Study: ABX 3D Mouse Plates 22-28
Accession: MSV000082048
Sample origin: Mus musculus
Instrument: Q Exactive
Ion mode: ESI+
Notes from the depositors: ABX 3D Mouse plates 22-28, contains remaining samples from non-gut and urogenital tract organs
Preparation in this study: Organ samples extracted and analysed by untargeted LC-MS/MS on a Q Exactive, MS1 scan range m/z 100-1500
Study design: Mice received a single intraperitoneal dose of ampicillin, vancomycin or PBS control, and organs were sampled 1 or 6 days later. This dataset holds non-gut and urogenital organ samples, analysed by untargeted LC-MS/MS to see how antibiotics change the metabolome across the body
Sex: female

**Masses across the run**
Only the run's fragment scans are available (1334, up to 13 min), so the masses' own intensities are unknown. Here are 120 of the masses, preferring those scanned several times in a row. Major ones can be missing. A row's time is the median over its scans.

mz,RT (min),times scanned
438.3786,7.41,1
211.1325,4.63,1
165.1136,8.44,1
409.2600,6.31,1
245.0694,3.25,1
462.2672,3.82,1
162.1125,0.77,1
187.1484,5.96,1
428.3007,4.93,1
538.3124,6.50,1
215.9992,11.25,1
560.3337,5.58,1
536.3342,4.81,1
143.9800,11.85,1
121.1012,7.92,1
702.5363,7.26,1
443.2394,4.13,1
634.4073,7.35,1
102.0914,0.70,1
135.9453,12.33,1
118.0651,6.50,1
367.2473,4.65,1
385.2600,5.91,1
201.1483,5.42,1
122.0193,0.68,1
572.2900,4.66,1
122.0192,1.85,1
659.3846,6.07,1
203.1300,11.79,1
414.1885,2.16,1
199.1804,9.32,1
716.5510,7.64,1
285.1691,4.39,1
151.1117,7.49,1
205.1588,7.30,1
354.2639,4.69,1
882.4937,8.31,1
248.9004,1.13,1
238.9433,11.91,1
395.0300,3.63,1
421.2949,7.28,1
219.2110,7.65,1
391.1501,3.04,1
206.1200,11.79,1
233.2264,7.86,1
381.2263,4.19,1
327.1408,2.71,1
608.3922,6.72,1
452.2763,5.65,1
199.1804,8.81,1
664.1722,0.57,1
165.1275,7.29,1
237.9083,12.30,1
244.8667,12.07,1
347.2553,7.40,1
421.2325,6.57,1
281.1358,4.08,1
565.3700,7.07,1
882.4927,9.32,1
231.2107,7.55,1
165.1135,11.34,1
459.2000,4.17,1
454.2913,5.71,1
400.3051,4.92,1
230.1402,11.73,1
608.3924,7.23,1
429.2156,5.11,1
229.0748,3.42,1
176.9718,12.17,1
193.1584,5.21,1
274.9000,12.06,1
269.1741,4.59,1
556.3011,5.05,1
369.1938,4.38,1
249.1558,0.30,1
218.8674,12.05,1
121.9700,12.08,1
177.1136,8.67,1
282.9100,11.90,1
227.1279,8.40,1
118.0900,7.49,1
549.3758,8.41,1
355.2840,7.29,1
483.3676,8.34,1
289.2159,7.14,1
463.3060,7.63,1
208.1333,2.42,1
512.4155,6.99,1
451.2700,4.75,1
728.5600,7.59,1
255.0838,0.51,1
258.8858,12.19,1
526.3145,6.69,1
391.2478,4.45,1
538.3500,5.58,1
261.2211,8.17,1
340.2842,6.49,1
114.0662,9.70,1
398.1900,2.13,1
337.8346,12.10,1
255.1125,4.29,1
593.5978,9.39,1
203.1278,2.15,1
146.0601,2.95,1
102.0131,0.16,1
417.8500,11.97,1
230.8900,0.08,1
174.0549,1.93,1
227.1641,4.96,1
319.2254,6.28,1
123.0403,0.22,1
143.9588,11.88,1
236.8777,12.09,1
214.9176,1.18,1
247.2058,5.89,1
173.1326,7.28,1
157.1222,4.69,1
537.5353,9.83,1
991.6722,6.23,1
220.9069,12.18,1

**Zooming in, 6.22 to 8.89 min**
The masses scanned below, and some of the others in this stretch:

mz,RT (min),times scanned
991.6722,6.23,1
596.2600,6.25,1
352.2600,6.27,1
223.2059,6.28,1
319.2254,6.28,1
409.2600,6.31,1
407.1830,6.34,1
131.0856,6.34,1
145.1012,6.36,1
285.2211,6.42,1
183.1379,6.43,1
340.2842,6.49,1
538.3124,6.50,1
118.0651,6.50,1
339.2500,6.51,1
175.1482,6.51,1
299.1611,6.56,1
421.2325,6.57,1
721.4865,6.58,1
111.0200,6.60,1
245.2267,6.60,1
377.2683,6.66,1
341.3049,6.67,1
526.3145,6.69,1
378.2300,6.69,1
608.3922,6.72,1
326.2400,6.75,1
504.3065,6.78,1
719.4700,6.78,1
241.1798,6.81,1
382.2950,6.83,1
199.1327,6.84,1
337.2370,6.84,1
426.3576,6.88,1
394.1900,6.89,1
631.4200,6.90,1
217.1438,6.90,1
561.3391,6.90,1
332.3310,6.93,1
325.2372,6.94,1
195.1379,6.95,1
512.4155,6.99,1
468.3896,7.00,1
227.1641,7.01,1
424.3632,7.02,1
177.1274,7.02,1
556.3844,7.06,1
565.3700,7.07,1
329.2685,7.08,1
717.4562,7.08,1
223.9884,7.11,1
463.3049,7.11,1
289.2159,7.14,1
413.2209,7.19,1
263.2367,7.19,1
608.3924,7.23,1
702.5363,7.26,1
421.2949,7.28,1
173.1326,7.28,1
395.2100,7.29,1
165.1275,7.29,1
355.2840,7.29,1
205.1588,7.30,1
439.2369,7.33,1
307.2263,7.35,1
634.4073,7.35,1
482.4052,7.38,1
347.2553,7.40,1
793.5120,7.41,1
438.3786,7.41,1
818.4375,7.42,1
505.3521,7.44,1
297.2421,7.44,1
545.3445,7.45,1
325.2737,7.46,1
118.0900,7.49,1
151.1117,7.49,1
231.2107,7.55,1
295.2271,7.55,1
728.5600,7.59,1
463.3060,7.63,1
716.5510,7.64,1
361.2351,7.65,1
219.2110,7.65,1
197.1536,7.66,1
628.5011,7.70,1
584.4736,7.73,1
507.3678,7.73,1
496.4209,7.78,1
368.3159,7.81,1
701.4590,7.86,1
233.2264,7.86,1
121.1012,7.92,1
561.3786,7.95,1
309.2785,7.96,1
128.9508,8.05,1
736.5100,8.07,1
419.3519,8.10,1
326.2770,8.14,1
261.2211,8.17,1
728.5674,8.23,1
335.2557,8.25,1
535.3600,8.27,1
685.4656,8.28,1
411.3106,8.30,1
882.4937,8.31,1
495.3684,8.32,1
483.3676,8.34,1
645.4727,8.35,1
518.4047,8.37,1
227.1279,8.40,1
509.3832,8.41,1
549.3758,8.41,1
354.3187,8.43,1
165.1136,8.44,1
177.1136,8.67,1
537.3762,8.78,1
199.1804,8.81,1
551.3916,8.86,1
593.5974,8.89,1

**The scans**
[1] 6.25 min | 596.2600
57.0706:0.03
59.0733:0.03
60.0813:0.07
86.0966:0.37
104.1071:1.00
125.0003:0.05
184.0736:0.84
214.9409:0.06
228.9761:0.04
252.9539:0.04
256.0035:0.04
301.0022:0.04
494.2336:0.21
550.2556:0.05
Low-mass fragments fit 104.1071 C5H14NO+, 86.0966 C5H12N+, 60.0813 C3H10N+.

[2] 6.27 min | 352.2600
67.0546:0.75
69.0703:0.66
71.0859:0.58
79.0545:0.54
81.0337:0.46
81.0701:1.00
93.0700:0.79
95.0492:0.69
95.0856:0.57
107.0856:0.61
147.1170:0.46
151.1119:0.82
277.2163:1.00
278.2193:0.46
Candidate ion formulas, none certain: C19H34N3O3+, score 0.20. Low-mass fragments fit 151.1119 C10H15O+, 147.1170 C11H15+, 107.0856 C8H11+, 95.0856 C7H11+, 95.0492 C6H7O+, 93.0700 C7H9+, 81.0701 C6H9+, 81.0337 C5H5O+, 79.0545 C6H7+, 71.0859 C5H11+, 69.0703 C5H9+, 67.0546 C5H7+.

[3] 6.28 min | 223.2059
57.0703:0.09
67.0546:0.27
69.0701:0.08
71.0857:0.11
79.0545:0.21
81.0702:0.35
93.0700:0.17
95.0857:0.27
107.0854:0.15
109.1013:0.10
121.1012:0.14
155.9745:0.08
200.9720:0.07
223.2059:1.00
Ion C15H27O+, likely [M+H]+ of C15H26O; structure open. Estimated probability 0.72.
Peaks: 57.0703 C4H9+ loss of C11H18O | 67.0546 C5H7+ loss of C10H20O | 69.0701 C5H9+ loss of C10H18O | 71.0857 C5H11+ loss of C10H16O | 79.0545 C6H7+ loss of C9H20O | 81.0702 C6H9+ loss of C9H18O | 93.0700 C7H9+ loss of C8H18O | 95.0857 C7H11+ loss of C8H16O | 107.0854 C8H11+ loss of C7H16O | 109.1013 C8H13+ loss of C7H14O | 121.1012 C9H13+ loss of C6H14O | 223.2059 precursor
Candidates for C15H26O [M+H]+, with the chance of each: nerolidol, C=CC(C)(O)CCC=C(C)CCC=C(C)C: 0.11 | Bisabolol, CC(C)=CCCC(C)(O)C1CC=C(C)CC1: 0.09 | something else: 0.80

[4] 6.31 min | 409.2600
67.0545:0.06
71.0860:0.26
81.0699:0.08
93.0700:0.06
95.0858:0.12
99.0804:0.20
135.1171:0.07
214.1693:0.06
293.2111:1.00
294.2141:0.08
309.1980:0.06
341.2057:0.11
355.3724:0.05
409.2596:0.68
Candidate ion formulas, none certain: C24H33N4O2+, score 0.65; C23H37O6+, score 0.09. Top candidate: [M+H]+ of C24H32N4O2. Under C24H33N4O2+: peaks explained: 135.1171 C10H15+, 99.0804 C6H11O+, 95.0858 C7H11+, 93.0700 C7H9+, 81.0699 C6H9+, 71.0860 C5H11+, 67.0545 C5H7+.

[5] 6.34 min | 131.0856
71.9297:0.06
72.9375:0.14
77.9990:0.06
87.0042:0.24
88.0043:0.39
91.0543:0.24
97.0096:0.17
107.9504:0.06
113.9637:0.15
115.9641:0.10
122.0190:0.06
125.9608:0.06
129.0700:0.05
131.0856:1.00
Tentative composition C10H11+.

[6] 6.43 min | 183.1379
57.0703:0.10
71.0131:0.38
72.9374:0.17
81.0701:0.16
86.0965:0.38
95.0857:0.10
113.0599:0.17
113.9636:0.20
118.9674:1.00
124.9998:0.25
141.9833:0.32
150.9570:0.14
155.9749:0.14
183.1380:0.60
Low-mass fragments fit 113.0599 C6H9O2+, 95.0857 C7H11+, 81.0701 C6H9+, 71.0131 C3H3O2+, 57.0703 C4H9+.

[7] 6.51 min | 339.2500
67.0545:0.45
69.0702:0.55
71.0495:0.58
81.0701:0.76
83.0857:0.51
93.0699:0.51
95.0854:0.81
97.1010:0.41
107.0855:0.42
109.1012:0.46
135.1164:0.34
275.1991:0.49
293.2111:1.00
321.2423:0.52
Low-mass fragments fit 135.1164 C10H15+, 109.1012 C8H13+, 107.0855 C8H11+, 97.1010 C7H13+, 95.0854 C7H11+, 93.0699 C7H9+, 83.0857 C6H11+, 81.0701 C6H9+, 71.0495 C4H7O+, 69.0702 C5H9+, 67.0545 C5H7+.

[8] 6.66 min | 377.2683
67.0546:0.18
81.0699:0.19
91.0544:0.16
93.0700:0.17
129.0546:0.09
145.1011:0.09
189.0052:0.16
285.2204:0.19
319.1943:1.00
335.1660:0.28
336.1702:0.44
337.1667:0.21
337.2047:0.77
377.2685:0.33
Tentative composition C23H37O4+. Much of the strong signal is not assigned to this ion.

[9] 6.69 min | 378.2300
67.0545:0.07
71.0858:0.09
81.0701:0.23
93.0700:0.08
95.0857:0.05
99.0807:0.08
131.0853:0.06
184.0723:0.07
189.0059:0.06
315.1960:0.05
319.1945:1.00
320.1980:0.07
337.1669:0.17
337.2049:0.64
Candidate ion formulas, none certain: C18H36NO5S+, score 0.21. Low-mass fragments fit 131.0853 C10H11+, 99.0807 C6H11O+, 95.0857 C7H11+, 93.0700 C7H9+, 81.0701 C6H9+, 71.0858 C5H11+, 67.0545 C5H7+.

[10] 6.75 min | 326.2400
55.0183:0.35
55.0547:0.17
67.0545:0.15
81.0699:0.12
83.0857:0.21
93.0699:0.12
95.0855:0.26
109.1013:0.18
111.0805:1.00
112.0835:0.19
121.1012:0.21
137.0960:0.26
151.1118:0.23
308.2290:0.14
Mass differences fit H2O to 308.2290. Low-mass fragments fit 121.1012 C9H13+, 111.0805 C7H11O+, 109.1013 C8H13+, 95.0855 C7H11+, 93.0699 C7H9+, 83.0857 C6H11+, 81.0699 C6H9+, 67.0545 C5H7+, 55.0547 C4H7+, 55.0183 C3H3O+.

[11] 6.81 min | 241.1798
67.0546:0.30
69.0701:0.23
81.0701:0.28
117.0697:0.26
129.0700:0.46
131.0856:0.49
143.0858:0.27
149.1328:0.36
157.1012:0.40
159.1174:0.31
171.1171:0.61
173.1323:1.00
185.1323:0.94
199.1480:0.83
Tentative composition C14H25O3+. Estimated probability 0.76.
Peaks: 67.0546 C5H7+ loss of C9H18O3 | 69.0701 C5H9+ loss of C9H16O3 | 81.0701 C6H9+ loss of C8H16O3 | 117.0697 C9H9+ | 129.0700 C10H9+ | 131.0856 C10H11+ | 143.0858 C11H11+ | 149.1328 C11H17+ loss of C3H8O3 | 157.1012 C12H13+ | 159.1174 C12H15+ | 171.1171 C13H15+ | 173.1323 C13H17+

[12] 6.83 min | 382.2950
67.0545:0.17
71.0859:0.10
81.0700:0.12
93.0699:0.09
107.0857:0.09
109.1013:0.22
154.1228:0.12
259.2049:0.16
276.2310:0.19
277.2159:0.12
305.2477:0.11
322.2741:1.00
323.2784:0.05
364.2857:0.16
Composition C22H40NO4+; not identified further. Estimated probability 0.99.
Peaks: 67.0545 C5H7+ | 71.0859 C5H11+ | 81.0700 C6H9+ | 93.0699 C7H9+ | 107.0857 C8H11+ | 109.1013 C8H13+ | 154.1228 C9H16NO+ | 277.2159 C18H29O2+ loss of C4H11NO2 | 305.2477 C20H33O2+ loss of C2H7NO2 | 322.2741 C20H36NO2+ loss of C2H4O2 | 364.2857 C22H38NO3+ loss of H2O

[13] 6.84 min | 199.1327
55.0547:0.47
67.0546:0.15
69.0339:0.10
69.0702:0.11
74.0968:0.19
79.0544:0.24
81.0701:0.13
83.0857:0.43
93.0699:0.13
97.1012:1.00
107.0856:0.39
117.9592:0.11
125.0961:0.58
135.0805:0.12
Composition C11H19O3+; not identified further. Estimated probability 1.00.
Peaks: 55.0547 C4H7+ loss of C7H12O3 | 67.0546 C5H7+ loss of C6H12O3 | 69.0339 C4H5O+ loss of C7H14O2 | 69.0702 C5H9+ loss of C6H10O3 | 79.0544 C6H7+ loss of C5H12O3 | 81.0701 C6H9+ loss of C5H10O3 | 83.0857 C6H11+ loss of C5H8O3 | 93.0699 C7H9+ loss of C4H10O3 | 97.1012 C7H13+ loss of C4H6O3 | 107.0856 C8H11+ loss of C3H8O3 | 125.0961 C8H13O+ loss of C3H6O2 | 135.0805 C9H11O+
Candidates for C11H20O4 [M+H-H2O]+, with the chance of each: azelaic acid monoethyl ester, CCOC(=O)CCCCCCCC(=O)O: 0.28 | something else: 0.72

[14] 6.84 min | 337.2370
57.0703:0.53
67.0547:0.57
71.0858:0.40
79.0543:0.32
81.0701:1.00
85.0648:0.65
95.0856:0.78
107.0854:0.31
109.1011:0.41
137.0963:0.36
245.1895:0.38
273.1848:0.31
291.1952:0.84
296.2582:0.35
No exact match. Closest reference: FA 18:3;O ([M+H]+ 295.2268), shifted by +42.0106 (+C2H2O). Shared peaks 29, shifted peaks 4. Likely C20H32O4, observed as [M+H]+. The scaffold is a hypothesis.
Peaks: 57.0703 C4H9+ | 67.0547 C5H7+ | 71.0858 C5H11+ | 79.0543 C6H7+ | 81.0701 C6H9+ | 95.0856 C7H11+ | 107.0854 C8H11+ | 109.1011 C8H13+ | 137.0963 C9H13O+

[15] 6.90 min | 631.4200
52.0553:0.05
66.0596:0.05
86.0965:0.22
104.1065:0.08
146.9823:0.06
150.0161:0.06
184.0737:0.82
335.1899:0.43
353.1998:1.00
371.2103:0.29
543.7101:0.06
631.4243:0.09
Low-mass fragments fit 104.1065 C5H14NO+, 86.0965 C5H12N+.

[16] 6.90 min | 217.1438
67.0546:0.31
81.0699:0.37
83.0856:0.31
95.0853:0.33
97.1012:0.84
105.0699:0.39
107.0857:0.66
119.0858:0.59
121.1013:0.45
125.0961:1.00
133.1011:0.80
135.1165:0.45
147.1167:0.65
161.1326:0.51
Ion C11H21O4+, likely [M+H]+ of C11H20O4; structure open. Estimated probability 0.90.
Peaks: 67.0546 C5H7+ loss of C6H14O4 | 81.0699 C6H9+ loss of C5H12O4 | 83.0856 C6H11+ loss of C5H10O4 | 95.0853 C7H11+ loss of C4H10O4 | 97.1012 C7H13+ loss of C4H8O4 | 105.0699 C8H9+ | 107.0857 C8H11+ | 119.0858 C9H11+ | 121.1013 C9H13+ | 125.0961 C8H13O+ loss of C3H8O3 | 133.1011 C10H13+ | 135.1165 C10H15+
Candidates for C11H20O4 [M+H]+, with the chance of each: azelaic acid monoethyl ester, CCOC(=O)CCCCCCCC(=O)O: 0.13 | Dimethyl azelate, COC(=O)CCCCCCCC(=O)OC: 0.04 | something else: 0.83

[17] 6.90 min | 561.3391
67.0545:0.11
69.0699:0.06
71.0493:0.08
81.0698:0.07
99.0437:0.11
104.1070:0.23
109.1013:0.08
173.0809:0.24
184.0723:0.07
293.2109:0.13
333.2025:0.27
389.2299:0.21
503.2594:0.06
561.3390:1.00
Candidate ion formulas, none certain: C27H49N2O10+, score 0.11. Low-mass fragments fit 109.1013 C8H13+, 104.1070 C5H14NO+, 81.0698 C6H9+, 71.0493 C4H7O+, 69.0699 C5H9+, 67.0545 C5H7+.

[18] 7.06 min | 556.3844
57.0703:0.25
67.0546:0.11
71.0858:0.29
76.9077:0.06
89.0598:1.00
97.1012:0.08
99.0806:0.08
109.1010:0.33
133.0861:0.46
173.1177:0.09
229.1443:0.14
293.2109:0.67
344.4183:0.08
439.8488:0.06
Candidate ion formulas, none certain: C30H54NO8+, score 0.81. Under C30H54NO8+: fragments: 293.2109 C18H29O3+, 229.1443 C12H21O4+, 173.1177 C9H17O3+, 109.1010 C8H13+, 99.0806 C6H11O+, 97.1012 C7H13+, 71.0858 C5H11+, 67.0546 C5H7+, 57.0703 C4H9+.

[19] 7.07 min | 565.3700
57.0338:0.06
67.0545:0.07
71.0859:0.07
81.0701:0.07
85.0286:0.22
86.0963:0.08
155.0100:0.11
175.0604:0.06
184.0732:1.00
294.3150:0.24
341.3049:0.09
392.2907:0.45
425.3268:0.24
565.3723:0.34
Low-mass fragments fit 86.0963 C5H12N+, 85.0286 C4H5O2+, 81.0701 C6H9+, 71.0859 C5H11+, 67.0545 C5H7+, 57.0338 C3H5O+.

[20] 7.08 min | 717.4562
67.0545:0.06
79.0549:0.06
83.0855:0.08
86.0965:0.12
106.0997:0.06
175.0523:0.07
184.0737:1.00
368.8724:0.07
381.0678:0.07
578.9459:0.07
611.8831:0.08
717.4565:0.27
Low-mass fragments fit 86.0965 C5H12N+, 83.0855 C6H11+, 79.0549 C6H7+, 67.0545 C5H7+.

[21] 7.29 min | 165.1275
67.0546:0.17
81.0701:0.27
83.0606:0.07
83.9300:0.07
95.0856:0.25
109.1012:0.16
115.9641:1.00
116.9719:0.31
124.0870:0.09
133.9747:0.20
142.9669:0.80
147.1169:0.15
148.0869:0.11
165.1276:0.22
Tentative composition C11H17O+. Much of the strong signal is not assigned to this ion.

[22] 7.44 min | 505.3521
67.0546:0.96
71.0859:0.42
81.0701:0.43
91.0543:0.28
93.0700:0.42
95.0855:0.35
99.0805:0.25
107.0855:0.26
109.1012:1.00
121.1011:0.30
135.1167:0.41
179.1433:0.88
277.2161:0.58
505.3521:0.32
Ion C30H49O6+; neutral C30H48O6, RDBE 7; structure open.
Peaks: 67.0546 C5H7+ | 71.0859 C5H11+ | 81.0701 C6H9+ | 91.0543 C7H7+ | 93.0700 C7H9+ | 95.0855 C7H11+ | 99.0805 C6H11O+ | 107.0855 C8H11+ | 109.1012 C8H13+ | 121.1011 C9H13+ | 135.1167 C10H15+ | 179.1433 C12H19O+ | 277.2161 C18H29O2+ | 505.3521 precursor

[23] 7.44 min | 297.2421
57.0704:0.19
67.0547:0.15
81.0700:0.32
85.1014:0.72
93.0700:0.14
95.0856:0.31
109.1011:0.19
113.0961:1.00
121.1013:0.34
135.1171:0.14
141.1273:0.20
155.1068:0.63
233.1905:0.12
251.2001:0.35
Composition C18H33O3+; not identified further. Estimated probability 1.00.
Peaks: 57.0704 C4H9+ | 67.0547 C5H7+ | 81.0700 C6H9+ | 85.1014 C6H13+ | 93.0700 C7H9+ | 95.0856 C7H11+ | 109.1011 C8H13+ loss of C10H20O3 | 113.0961 C7H13O+ loss of C11H20O2 | 121.1013 C9H13+ loss of C9H20O3 | 135.1171 C10H15+ loss of C8H18O3 | 141.1273 C9H17O+ loss of C9H16O2 | 155.1068 C9H15O2+ loss of C9H18O | 233.1905 C16H25O+ | 251.2001 C16H27O2+ loss of C2H6O

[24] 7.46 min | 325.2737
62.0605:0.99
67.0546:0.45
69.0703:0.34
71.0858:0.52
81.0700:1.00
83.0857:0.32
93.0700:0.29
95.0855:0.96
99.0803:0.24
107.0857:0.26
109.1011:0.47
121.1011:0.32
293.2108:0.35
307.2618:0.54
Composition C20H37O3+; not identified further. Estimated probability 1.00.
Peaks: 67.0546 C5H7+ | 69.0703 C5H9+ | 71.0858 C5H11+ | 81.0700 C6H9+ | 83.0857 C6H11+ | 93.0700 C7H9+ | 95.0855 C7H11+ | 99.0803 C6H11O+ | 107.0857 C8H11+ | 109.1011 C8H13+ | 121.1011 C9H13+

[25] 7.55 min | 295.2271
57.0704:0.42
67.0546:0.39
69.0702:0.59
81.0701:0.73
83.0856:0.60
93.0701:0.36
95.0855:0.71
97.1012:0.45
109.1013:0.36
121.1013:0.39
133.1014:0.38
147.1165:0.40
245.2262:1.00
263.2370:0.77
Composition C18H31O3+; not identified further. Estimated probability 1.00.
Peaks: 57.0704 C4H9+ | 67.0546 C5H7+ | 69.0702 C5H9+ | 81.0701 C6H9+ | 83.0856 C6H11+ | 93.0701 C7H9+ | 95.0855 C7H11+ | 97.1012 C7H13+ loss of C11H18O3 | 109.1013 C8H13+ loss of C10H18O3 | 121.1013 C9H13+ loss of C9H18O3 | 133.1014 C10H13+ loss of C8H18O3 | 147.1165 C11H15+ loss of C7H16O3

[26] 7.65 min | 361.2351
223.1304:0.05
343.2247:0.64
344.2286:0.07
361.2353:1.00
Ion C20H34NaO4+, likely [M+Na]+ of C20H34O4; structure open. Estimated probability 0.94.
Peaks: 223.1304 C11H20NaO3+ loss of C9H14O | 343.2247 C20H32NaO3+ loss of H2O | 361.2353 precursor

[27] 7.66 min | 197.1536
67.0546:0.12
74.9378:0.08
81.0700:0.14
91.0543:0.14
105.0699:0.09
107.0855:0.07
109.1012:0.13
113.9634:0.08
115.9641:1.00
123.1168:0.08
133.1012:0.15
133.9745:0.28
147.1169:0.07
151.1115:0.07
Composition C12H21O2+; not identified further. Much of the strong signal is not assigned to this ion.

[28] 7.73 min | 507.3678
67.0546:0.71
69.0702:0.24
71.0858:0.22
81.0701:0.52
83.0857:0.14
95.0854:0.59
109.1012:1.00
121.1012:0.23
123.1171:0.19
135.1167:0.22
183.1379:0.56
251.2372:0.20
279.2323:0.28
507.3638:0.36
Composition C30H51O6+; not identified further. Estimated probability 0.95.
Peaks: 67.0546 C5H7+ | 69.0702 C5H9+ | 71.0858 C5H11+ | 81.0701 C6H9+ | 83.0857 C6H11+ | 95.0854 C7H11+ | 109.1012 C8H13+ | 121.1012 C9H13+ | 123.1171 C9H15+ | 135.1167 C10H15+ | 183.1379 C11H19O2+ | 251.2372 C17H31O+ | 279.2323 C18H31O2+ | 507.3638 precursor

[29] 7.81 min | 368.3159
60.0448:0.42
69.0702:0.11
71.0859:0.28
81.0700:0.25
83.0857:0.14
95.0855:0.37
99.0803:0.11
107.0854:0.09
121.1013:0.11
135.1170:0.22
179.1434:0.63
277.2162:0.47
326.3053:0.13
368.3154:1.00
Tentative composition C22H42NO3+. Estimated probability 0.56.
Peaks: 60.0448 C2H6NO+ | 69.0702 C5H9+ | 71.0859 C5H11+ | 81.0700 C6H9+ | 83.0857 C6H11+ | 95.0855 C7H11+ | 99.0803 C6H11O+ | 107.0854 C8H11+ | 121.1013 C9H13+ | 135.1170 C10H15+ | 179.1434 C12H19O+ loss of C10H23NO2 | 326.3053 C20H40NO2+ loss of C2H2O | 368.3154 precursor

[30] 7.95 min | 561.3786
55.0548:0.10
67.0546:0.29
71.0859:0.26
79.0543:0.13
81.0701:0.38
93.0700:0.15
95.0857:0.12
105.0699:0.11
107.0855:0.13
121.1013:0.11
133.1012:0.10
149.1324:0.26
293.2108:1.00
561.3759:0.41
Tentative composition C33H53O7+. Estimated probability 0.68.
Peaks: 55.0548 C4H7+ | 67.0546 C5H7+ | 71.0859 C5H11+ | 79.0543 C6H7+ | 81.0701 C6H9+ | 93.0700 C7H9+ | 95.0857 C7H11+ | 105.0699 C8H9+ | 107.0855 C8H11+ | 121.1013 C9H13+ | 133.1012 C10H13+ | 149.1324 C11H17+ | 293.2108 C18H29O3+ | 561.3759 precursor

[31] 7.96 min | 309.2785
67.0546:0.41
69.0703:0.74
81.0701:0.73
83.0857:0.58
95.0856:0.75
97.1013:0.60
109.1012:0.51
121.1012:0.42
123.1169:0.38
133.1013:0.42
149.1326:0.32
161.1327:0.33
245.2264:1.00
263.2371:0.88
Ion C20H37O2+, likely [M+H]+ of C20H36O2; structure open. Estimated probability 0.70.
Peaks: 67.0546 C5H7+ | 69.0703 C5H9+ | 81.0701 C6H9+ | 83.0857 C6H11+ | 95.0856 C7H11+ | 97.1013 C7H13+ | 109.1012 C8H13+ | 121.1012 C9H13+ loss of C11H24O2 | 123.1169 C9H15+ loss of C11H22O2 | 133.1013 C10H13+ | 149.1326 C11H17+ loss of C9H20O2 | 161.1327 C12H17+ | 245.2264 C18H29+ | 263.2371 C18H31O+ loss of C2H6O

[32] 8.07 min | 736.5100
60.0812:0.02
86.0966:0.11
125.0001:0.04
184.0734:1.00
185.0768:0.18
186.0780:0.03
A weak lead: PC 30:1;O2, C38H74NO10P, [M+H]+. Estimated probability 0.81.
Peaks: 86.0966 C5H12N+ | 125.0001 C2H6O4P+ | 184.0734 C5H15NO4P+

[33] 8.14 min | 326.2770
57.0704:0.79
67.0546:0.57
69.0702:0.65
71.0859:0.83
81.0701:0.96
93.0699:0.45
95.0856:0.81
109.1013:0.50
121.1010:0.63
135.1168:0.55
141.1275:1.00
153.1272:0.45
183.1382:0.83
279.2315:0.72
Tentative composition C20H37O3+. What was isolated is the M+1 isotope of that ion. Estimated probability 0.74.

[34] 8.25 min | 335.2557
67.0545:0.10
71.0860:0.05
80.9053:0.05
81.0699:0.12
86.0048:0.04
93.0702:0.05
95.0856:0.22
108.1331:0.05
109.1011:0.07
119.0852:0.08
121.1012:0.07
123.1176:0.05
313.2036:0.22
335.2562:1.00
Composition C19H36NaO3+; not identified further. This ion alone may not settle the call. Estimated probability 0.96.
Peaks: 67.0545 C5H7+ | 71.0860 C5H11+ | 81.0699 C6H9+ | 93.0702 C7H9+ | 95.0856 C7H11+ | 109.1011 C8H13+ | 119.0852 C9H11+ | 121.1012 C9H13+ | 123.1176 C9H15+ | 335.2562 precursor

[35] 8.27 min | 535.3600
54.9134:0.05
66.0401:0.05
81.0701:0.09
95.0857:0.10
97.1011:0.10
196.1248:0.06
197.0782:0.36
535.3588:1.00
Candidate ion formulas, none certain: C29H52NaO7+, score 0.40. Low-mass fragments fit 97.1011 C7H13+, 95.0857 C7H11+, 81.0701 C6H9+.

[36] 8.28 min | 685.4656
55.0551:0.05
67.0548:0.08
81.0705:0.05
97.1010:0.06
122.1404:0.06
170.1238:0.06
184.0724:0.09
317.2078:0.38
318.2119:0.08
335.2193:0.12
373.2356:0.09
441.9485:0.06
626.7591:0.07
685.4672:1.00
Candidate ion formulas, none certain: C39H66NaO8+, score 0.20. Low-mass fragments fit 97.1010 C7H13+, 81.0705 C6H9+, 67.0548 C5H7+.

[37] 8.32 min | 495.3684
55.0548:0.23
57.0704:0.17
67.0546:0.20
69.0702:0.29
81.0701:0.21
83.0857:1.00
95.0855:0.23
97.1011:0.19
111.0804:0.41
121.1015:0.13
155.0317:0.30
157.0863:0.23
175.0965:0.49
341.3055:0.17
C29H51O6+ fits the precursor's mass; [M+H]+ of C29H50O6. Structure not assigned.
Peaks: 55.0548 C4H7+ | 57.0704 C4H9+ | 67.0546 C5H7+ | 69.0702 C5H9+ | 81.0701 C6H9+ | 83.0857 C6H11+ | 95.0855 C7H11+ | 97.1011 C7H13+ | 111.0804 C7H11O+ | 121.1015 C9H13+ | 157.0863 C8H13O3+ | 175.0965 C8H15O4+ | 341.3055 C21H41O3+ loss of C8H10O3

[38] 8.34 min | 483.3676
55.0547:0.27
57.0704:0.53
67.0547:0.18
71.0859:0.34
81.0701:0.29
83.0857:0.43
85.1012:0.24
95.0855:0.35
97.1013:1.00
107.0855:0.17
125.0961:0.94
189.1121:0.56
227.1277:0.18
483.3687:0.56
Tentative composition C28H51O6+. This ion alone may not settle the call. Estimated probability 0.63.
Peaks: 55.0547 C4H7+ | 57.0704 C4H9+ | 67.0547 C5H7+ | 71.0859 C5H11+ | 81.0701 C6H9+ | 83.0857 C6H11+ | 85.1012 C6H13+ | 95.0855 C7H11+ | 97.1013 C7H13+ | 107.0855 C8H11+ | 125.0961 C8H13O+ | 189.1121 C9H17O4+ | 227.1277 C12H19O4+ | 483.3687 precursor

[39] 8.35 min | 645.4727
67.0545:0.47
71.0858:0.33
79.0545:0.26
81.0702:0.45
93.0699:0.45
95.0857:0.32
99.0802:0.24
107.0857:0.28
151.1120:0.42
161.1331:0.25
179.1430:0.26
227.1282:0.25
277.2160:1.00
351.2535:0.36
Ion C39H65O7+, likely [M+H]+ of C39H64O7; structure open. Estimated probability 0.80.
Peaks: 67.0545 C5H7+ | 71.0858 C5H11+ | 79.0545 C6H7+ | 81.0702 C6H9+ | 93.0699 C7H9+ | 95.0857 C7H11+ | 99.0802 C6H11O+ | 107.0857 C8H11+ | 151.1120 C10H15O+ | 161.1331 C12H17+ | 179.1430 C12H19O+ | 227.1282 C12H19O4+ | 277.2160 C18H29O2+ | 351.2535 C21H35O4+

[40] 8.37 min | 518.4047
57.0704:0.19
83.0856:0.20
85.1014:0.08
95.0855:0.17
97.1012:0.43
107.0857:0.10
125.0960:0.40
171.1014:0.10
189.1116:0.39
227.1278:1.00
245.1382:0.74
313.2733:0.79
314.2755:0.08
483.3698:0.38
Tentative composition C28H56NO7+.
Peaks: 57.0704 C4H9+ | 83.0856 C6H11+ | 85.1014 C6H13+ | 95.0855 C7H11+ | 97.1012 C7H13+ | 107.0857 C8H11+ | 125.0960 C8H13O+ | 171.1014 C9H15O3+ | 189.1116 C9H17O4+ | 227.1278 C12H19O4+ | 245.1382 C12H21O5+ | 313.2733 C19H37O3+ | 483.3698 C28H51O6+ loss of H2O + NH3

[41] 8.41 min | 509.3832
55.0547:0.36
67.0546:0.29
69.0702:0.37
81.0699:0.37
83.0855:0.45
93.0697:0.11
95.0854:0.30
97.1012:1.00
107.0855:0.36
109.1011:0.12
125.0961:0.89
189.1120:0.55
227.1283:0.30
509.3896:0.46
Tentative composition C30H53O6+. Estimated probability 0.59.
Peaks: 55.0547 C4H7+ | 67.0546 C5H7+ | 69.0702 C5H9+ | 81.0699 C6H9+ | 83.0855 C6H11+ | 93.0697 C7H9+ | 95.0854 C7H11+ | 97.1012 C7H13+ | 107.0855 C8H11+ | 109.1011 C8H13+ | 125.0961 C8H13O+ | 189.1120 C9H17O4+ | 227.1283 C12H19O4+ | 509.3896 precursor

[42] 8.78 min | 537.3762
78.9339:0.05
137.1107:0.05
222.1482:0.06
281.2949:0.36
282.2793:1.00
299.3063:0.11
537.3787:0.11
Not annotated.

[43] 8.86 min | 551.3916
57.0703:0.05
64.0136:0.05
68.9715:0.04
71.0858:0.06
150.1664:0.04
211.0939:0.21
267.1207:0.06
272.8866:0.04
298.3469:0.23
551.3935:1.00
Composition C30H56NaO7+; not identified further. This scan alone may not settle the call.

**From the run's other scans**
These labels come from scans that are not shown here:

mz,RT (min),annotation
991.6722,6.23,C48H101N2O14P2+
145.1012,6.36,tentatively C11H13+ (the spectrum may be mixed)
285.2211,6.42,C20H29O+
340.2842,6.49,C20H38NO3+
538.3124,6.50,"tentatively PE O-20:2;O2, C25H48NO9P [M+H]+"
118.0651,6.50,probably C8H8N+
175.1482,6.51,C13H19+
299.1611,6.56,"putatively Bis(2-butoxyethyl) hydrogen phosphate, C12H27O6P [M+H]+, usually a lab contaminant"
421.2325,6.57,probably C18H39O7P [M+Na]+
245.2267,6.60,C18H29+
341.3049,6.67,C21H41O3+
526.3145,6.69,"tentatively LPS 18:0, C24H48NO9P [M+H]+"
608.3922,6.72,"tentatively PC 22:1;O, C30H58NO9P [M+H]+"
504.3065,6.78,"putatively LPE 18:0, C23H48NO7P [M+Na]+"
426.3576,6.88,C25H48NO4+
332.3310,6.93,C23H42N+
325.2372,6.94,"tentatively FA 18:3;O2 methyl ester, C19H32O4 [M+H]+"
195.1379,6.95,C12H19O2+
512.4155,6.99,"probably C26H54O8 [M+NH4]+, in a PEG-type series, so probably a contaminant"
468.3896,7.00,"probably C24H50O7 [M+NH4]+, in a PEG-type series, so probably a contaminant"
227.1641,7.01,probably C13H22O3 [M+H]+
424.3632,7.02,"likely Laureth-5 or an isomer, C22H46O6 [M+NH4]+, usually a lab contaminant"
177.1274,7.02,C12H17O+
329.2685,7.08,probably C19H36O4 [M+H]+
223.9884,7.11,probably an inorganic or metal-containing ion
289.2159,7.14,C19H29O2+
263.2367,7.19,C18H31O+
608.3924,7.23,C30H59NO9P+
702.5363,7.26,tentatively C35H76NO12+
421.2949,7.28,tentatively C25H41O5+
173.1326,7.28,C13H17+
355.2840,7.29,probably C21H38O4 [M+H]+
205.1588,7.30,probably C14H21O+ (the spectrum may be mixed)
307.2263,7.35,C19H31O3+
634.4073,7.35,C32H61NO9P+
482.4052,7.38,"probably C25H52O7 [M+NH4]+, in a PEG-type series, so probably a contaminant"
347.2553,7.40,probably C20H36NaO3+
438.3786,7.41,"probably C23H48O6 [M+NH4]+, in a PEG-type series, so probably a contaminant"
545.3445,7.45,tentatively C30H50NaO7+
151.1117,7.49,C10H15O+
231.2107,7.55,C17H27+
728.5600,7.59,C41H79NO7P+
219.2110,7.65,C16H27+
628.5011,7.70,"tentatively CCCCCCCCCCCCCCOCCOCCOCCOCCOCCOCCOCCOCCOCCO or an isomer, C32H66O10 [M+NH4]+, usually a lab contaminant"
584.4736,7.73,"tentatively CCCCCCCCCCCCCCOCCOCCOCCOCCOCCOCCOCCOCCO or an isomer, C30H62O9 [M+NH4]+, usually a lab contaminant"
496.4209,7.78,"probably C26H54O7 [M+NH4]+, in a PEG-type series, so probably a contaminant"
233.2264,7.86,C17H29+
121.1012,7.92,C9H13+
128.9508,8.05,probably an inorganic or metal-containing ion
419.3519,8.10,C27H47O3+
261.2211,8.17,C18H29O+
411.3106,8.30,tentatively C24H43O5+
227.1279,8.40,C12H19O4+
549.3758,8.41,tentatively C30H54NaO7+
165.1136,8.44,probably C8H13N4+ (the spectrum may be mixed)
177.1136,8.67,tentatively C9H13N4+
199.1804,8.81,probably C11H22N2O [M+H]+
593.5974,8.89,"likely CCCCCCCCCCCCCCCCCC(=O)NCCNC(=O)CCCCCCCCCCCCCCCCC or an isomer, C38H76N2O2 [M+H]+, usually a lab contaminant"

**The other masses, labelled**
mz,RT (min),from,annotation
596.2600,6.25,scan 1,unlabelled
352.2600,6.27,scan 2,unlabelled
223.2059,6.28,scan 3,probably C15H26O [M+H]+
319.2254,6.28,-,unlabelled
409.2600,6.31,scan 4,unlabelled
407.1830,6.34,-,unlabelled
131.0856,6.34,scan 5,tentatively C10H11+
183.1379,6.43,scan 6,unlabelled
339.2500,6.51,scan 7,unlabelled
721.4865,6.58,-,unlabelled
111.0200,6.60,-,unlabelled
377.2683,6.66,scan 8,tentatively C23H37O4+ (the spectrum may be mixed)
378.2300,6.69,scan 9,unlabelled
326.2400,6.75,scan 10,unlabelled
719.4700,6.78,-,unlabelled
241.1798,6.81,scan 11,tentatively C14H25O3+
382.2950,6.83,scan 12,C22H40NO4+
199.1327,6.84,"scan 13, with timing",probably [M+H-H2O]+ of the molecule that gives 217.1438 (C11H20O4)
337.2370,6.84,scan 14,probably C20H32O4 [M+H]+
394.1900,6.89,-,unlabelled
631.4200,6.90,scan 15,unlabelled
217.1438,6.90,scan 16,probably C11H20O4 [M+H]+
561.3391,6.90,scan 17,unlabelled
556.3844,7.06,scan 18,unlabelled
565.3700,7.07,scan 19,unlabelled
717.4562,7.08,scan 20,unlabelled
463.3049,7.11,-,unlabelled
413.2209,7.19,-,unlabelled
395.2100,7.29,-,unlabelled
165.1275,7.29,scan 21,tentatively C11H17O+ (the spectrum may be mixed)
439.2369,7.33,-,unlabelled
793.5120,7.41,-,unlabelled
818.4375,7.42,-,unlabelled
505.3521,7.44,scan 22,C30H49O6+
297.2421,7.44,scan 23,C18H33O3+
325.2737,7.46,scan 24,C20H37O3+
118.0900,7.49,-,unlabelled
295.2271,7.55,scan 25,C18H31O3+
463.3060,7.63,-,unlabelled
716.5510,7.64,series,"probably an ethoxylated polymer, one of a series with steps of C2H4O"
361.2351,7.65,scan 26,probably C20H34O4 [M+Na]+
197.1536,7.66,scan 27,probably C12H21O2+ (the spectrum may be mixed)
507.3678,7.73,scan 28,C30H51O6+
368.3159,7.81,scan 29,tentatively C22H42NO3+
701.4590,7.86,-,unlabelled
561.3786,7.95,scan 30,tentatively C33H53O7+
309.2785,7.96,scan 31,probably C20H36O2 [M+H]+
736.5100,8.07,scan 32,"tentatively PC 30:1;O2, C38H74NO10P [M+H]+"
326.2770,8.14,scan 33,perhaps an isotope peak of C20H37O3+
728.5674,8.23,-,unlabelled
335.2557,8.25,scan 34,probably C19H36NaO3+
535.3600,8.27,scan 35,unlabelled
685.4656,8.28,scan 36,unlabelled
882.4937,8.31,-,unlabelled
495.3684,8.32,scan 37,probably C29H50O6 [M+H]+
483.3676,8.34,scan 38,tentatively C28H51O6+
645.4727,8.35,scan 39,probably C39H64O7 [M+H]+
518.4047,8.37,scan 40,tentatively C28H56NO7+
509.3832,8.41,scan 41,tentatively C30H53O6+
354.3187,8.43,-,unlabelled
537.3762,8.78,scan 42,unlabelled
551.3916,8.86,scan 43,probably C30H56NaO7+

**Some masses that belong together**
- At 6.90 min, 2 masses probably come from one molecule, C11H20O4: 217.1438 [M+H]+ and 199.1327 [M+H-H2O]+.